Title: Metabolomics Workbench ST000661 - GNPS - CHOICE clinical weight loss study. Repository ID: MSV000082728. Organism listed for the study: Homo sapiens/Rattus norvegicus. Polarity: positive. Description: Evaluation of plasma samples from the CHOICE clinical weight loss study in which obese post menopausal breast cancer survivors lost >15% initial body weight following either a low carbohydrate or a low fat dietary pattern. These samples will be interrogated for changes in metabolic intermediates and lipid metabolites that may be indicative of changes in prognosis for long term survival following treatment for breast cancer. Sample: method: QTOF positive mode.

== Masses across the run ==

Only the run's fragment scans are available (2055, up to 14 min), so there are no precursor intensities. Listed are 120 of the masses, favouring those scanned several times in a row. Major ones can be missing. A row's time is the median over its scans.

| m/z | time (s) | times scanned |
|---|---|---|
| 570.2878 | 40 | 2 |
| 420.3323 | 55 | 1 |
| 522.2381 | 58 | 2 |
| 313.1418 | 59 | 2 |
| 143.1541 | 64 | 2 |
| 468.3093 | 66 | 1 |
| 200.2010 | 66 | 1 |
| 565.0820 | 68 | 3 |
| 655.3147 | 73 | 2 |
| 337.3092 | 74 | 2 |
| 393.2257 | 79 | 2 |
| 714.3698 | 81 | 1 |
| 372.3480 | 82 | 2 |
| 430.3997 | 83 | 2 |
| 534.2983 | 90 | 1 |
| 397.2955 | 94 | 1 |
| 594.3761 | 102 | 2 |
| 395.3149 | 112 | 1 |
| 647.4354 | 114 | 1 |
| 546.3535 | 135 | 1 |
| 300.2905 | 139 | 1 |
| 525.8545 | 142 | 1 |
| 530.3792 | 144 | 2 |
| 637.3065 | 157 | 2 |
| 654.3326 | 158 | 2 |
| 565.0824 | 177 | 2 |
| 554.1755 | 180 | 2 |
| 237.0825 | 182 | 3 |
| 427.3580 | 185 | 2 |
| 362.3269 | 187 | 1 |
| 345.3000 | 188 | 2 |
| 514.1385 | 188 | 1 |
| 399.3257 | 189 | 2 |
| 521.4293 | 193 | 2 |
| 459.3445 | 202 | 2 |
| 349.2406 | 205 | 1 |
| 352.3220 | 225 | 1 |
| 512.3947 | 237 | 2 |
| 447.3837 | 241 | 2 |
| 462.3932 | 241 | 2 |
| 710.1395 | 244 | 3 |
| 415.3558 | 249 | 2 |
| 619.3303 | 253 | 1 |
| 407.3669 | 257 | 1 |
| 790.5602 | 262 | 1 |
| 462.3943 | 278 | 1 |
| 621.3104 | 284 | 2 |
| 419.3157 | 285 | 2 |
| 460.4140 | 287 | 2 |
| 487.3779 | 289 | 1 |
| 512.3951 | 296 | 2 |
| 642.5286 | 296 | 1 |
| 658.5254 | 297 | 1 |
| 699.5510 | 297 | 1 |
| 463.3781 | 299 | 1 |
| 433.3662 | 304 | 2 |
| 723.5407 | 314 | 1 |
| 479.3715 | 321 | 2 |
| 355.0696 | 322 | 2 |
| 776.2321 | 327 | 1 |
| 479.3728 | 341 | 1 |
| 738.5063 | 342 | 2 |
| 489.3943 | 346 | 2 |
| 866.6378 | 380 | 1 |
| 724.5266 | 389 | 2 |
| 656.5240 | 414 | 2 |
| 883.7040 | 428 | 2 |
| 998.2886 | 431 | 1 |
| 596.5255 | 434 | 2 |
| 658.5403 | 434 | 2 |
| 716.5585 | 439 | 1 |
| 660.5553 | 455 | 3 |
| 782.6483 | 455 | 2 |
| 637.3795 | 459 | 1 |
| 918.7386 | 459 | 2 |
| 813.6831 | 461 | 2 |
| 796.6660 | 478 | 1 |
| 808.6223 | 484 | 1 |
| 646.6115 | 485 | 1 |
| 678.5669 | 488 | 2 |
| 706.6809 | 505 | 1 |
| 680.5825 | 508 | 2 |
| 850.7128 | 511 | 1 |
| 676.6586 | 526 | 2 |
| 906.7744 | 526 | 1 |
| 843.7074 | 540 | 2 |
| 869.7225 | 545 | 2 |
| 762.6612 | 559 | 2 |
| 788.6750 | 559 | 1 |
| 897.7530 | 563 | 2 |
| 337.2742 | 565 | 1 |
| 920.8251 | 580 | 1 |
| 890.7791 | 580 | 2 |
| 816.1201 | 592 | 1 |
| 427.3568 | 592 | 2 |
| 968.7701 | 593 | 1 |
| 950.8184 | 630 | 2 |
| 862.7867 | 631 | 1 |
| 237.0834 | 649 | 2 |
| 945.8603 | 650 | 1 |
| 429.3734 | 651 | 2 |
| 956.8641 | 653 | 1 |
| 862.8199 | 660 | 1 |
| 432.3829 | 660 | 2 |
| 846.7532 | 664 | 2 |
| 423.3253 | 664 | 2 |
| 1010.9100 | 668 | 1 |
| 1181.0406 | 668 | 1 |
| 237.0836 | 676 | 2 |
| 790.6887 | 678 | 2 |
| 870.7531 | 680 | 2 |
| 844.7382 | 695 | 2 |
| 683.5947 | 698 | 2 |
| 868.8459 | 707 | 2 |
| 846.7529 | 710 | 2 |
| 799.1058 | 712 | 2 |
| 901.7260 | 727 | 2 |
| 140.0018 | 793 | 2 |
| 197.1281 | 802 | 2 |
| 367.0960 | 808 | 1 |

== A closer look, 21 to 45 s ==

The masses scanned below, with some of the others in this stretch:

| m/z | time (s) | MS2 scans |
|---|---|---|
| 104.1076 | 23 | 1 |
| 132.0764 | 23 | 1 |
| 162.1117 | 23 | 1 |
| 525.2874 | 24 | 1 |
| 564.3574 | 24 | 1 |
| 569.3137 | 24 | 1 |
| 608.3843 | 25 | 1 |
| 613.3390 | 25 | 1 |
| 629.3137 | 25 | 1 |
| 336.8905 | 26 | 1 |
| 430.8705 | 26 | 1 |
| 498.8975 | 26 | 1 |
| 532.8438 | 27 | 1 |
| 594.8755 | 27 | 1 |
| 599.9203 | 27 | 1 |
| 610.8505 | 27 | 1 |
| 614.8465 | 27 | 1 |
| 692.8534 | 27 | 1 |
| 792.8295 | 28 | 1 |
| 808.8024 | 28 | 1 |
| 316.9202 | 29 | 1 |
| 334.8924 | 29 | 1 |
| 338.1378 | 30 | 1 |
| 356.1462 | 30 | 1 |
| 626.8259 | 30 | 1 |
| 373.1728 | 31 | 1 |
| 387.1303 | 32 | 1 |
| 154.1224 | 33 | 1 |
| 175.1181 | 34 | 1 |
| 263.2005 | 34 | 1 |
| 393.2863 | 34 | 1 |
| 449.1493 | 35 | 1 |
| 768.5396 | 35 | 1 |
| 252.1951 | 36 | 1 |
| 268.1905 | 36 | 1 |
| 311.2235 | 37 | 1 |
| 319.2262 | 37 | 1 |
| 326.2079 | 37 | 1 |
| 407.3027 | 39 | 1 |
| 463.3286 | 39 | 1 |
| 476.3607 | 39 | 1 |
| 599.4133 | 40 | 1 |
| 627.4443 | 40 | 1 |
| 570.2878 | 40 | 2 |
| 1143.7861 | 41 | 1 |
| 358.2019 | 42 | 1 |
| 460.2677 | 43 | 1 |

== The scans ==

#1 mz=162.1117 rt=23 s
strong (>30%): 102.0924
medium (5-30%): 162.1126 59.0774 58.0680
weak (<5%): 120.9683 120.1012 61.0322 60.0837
The ion is C7H16NO3+.
Assigned peaks: 162.1126 C7H16NO3+ (precursor); 120.1012 C5H14NO2+ loss of C2H2O; 102.0924 C5H12NO+ loss of C2H4O2

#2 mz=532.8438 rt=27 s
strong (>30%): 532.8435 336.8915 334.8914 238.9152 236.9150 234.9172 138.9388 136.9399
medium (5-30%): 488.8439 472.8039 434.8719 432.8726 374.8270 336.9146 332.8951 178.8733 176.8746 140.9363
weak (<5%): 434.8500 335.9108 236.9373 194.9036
Reads as inorganic or metal-containing ion.

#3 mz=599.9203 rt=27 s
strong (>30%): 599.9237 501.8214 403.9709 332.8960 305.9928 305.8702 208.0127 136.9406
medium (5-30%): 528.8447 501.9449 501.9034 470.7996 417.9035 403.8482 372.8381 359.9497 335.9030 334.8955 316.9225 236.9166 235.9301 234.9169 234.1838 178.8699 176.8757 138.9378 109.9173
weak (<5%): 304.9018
Reads as inorganic or metal-containing ion.

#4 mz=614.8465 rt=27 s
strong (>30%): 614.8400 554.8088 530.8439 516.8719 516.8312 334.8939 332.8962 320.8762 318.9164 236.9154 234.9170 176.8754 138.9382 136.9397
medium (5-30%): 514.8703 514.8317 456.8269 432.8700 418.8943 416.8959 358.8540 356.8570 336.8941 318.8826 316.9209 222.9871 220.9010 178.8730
Reads as inorganic or metal-containing ion.

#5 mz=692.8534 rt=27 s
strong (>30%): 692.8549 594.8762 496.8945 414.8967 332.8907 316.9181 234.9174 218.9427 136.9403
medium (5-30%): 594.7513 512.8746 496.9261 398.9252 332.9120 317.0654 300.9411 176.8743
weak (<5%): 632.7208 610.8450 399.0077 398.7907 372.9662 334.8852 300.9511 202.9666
Reads as inorganic or metal-containing ion.

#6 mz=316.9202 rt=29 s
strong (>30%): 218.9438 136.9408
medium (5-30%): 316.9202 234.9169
Reads as salt cluster ion (C4H9O8PNaK2+).

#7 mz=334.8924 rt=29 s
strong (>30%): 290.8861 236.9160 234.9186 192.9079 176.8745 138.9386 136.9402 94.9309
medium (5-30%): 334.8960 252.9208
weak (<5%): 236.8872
Reads as inorganic or metal-containing ion.

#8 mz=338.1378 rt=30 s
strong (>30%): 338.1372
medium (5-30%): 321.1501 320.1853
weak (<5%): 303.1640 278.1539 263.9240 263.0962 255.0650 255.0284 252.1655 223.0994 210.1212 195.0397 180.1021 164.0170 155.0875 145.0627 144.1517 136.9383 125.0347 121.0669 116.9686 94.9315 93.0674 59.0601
Low-mass fragments fit 125.0347 C5H5N2O2+, 59.0601 C2H7N2+.

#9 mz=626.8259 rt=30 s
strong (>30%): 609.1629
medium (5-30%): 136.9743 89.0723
Reads as inorganic or metal-containing ion. A better scan would help confirm this.

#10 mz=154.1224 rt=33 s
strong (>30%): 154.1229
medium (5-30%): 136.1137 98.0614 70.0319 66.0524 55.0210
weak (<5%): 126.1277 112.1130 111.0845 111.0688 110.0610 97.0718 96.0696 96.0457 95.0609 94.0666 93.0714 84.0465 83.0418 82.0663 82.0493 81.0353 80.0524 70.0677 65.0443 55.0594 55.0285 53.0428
Tentative composition C9H16NO+. A better scan would help confirm this.

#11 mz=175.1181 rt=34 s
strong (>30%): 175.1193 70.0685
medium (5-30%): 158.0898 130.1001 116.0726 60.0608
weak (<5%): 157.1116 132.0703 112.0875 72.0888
The ion is C6H15N4O2+. A better scan would help confirm this. Some main peaks are unassigned, so the spectrum may be mixed.

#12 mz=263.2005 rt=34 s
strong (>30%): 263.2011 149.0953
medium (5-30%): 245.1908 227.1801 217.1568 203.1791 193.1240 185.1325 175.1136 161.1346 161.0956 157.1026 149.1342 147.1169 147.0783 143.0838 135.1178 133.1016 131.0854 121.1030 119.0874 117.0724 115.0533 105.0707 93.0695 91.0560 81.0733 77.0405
The ion is C17H27O2+. A better scan would help confirm this.

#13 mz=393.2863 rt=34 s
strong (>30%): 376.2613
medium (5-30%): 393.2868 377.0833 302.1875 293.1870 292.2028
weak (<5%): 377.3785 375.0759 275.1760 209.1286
The ion is C21H37N4O3+.
Assigned peaks: 393.2868 C21H37N4O3+ (precursor); 376.2613 C21H34N3O3+ loss of NH3; 302.1875 C19H26O3+•; 293.1870 C16H25N2O3+; 292.2028 C16H26N3O2+; 275.1760 C16H23N2O2+; 209.1286 C11H17N2O2+

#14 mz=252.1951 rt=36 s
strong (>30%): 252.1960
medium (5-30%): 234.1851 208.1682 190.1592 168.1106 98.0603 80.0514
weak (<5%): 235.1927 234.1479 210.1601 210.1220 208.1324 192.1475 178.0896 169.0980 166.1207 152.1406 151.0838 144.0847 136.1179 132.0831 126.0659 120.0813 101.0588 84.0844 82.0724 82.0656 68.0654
The ion is C15H26NO2+.

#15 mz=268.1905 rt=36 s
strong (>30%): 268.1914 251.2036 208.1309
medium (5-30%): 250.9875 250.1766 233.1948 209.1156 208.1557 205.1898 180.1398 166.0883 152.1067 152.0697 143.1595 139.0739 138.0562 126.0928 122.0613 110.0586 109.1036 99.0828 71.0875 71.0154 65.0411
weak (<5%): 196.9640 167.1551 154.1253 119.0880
Tentative composition C15H26NO3+.

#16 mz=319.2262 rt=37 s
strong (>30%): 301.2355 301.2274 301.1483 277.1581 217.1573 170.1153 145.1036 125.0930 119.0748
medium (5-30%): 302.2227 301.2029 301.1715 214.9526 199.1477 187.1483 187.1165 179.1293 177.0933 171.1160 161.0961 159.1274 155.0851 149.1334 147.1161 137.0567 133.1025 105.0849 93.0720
Low-mass fragments fit 149.1334 C11H17+.

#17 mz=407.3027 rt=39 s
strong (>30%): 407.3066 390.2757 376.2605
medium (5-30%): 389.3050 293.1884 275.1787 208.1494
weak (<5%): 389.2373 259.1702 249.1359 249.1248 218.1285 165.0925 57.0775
Neutral losses: CH5N to 376.2605. Tentative formulas, best first: C22H39N4O3+, score 0.71. If right, neutral C22H38N4O3, [M+H]+. If C22H39N4O3+: assigned ions: 390.2757 C22H36N3O3+, 376.2605 C21H34N3O3+, 259.1702 C17H23O2+, 218.1285 C12H16N3O+.

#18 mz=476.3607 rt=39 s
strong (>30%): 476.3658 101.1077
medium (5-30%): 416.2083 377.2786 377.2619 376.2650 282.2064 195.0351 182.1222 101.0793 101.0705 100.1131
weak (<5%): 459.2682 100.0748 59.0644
Low-mass fragments fit 101.1077 C5H13N2+, 101.0705 C4H9N2O+, 100.1131 C6H14N+.

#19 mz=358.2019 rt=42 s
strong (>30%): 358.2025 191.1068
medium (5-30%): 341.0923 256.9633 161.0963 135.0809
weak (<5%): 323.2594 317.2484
Likely Bisphenol A diglycidyl ether, CC(C)(c1ccc(OCC2CO2)cc1)c1ccc(OCC2CO2)cc1 (C21H24O4, [M+NH4]+). Likely class: Benzene and substituted derivatives.
Assigned peaks: 358.2025 C21H28NO4+ (precursor); 191.1068 C12H15O2+ (*C(C)(C)c1ccc(OCC2CO2)cc1); 161.0963 C11H13O+; 135.0809 C9H11O+
Chance of each structure for C21H24O4 [M+NH4]+: Bisphenol A diglycidyl ether, CC(C)(c1ccc(OCC2CO2)cc1)c1ccc(OCC2CO2)cc1, p=85%; none of these, p=15%

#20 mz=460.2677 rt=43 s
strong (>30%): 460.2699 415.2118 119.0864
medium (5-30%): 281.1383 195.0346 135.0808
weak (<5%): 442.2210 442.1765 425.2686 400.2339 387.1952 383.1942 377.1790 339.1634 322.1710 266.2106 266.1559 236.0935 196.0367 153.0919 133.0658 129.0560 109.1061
Neutral losses: C2H7N to 415.2118. Low-mass fragments fit 153.0919 C9H13O2+, 135.0808 C9H11O+, 119.0864 C9H11+. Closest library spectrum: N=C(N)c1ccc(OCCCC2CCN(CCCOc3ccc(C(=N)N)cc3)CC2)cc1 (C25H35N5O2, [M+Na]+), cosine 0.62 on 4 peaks; too weak to name it.

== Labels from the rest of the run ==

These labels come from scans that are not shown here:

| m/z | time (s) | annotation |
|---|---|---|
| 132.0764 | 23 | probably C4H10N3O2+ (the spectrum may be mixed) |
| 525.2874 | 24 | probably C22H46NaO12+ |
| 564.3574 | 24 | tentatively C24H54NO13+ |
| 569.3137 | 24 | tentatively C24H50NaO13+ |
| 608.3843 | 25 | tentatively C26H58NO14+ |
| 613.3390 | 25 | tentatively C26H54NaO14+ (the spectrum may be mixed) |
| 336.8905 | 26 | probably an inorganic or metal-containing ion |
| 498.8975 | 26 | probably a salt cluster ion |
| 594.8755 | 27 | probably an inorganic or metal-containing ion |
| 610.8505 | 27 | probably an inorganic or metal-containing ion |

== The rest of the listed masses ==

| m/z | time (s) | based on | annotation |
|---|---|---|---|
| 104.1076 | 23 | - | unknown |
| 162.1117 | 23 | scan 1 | C7H16NO3+ |
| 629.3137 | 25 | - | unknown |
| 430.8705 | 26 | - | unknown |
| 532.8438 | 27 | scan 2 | probably an inorganic or metal-containing ion |
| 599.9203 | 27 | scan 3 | probably an inorganic or metal-containing ion |
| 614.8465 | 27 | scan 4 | probably an inorganic or metal-containing ion |
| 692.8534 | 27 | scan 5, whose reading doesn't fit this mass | unknown |
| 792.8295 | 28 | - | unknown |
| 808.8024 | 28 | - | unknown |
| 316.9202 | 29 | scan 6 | probably a salt cluster ion |
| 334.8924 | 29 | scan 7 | probably an inorganic or metal-containing ion |
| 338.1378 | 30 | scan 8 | unknown |
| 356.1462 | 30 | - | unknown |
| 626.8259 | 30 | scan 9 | probably an inorganic or metal-containing ion |
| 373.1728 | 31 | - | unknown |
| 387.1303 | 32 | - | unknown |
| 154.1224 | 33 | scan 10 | tentatively C9H16NO+ |
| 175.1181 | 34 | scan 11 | probably C6H15N4O2+ (the spectrum may be mixed) |
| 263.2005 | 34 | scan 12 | probably C17H27O2+ |
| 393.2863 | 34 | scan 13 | C21H37N4O3+ |
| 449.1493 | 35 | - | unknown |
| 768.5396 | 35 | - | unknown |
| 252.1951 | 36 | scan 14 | probably C15H26NO2+ |
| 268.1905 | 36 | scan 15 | tentatively C15H26NO3+ |
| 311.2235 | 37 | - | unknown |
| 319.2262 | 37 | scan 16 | unknown |
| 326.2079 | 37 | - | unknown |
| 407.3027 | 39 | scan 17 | unknown |
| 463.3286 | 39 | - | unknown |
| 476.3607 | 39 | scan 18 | unknown |
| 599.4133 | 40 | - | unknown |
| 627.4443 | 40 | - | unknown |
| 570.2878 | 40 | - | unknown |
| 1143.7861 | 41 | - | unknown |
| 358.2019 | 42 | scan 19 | likely Bisphenol A diglycidyl ether, C21H24O4 [M+NH4]+, usually a lab contaminant |
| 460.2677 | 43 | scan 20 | unknown |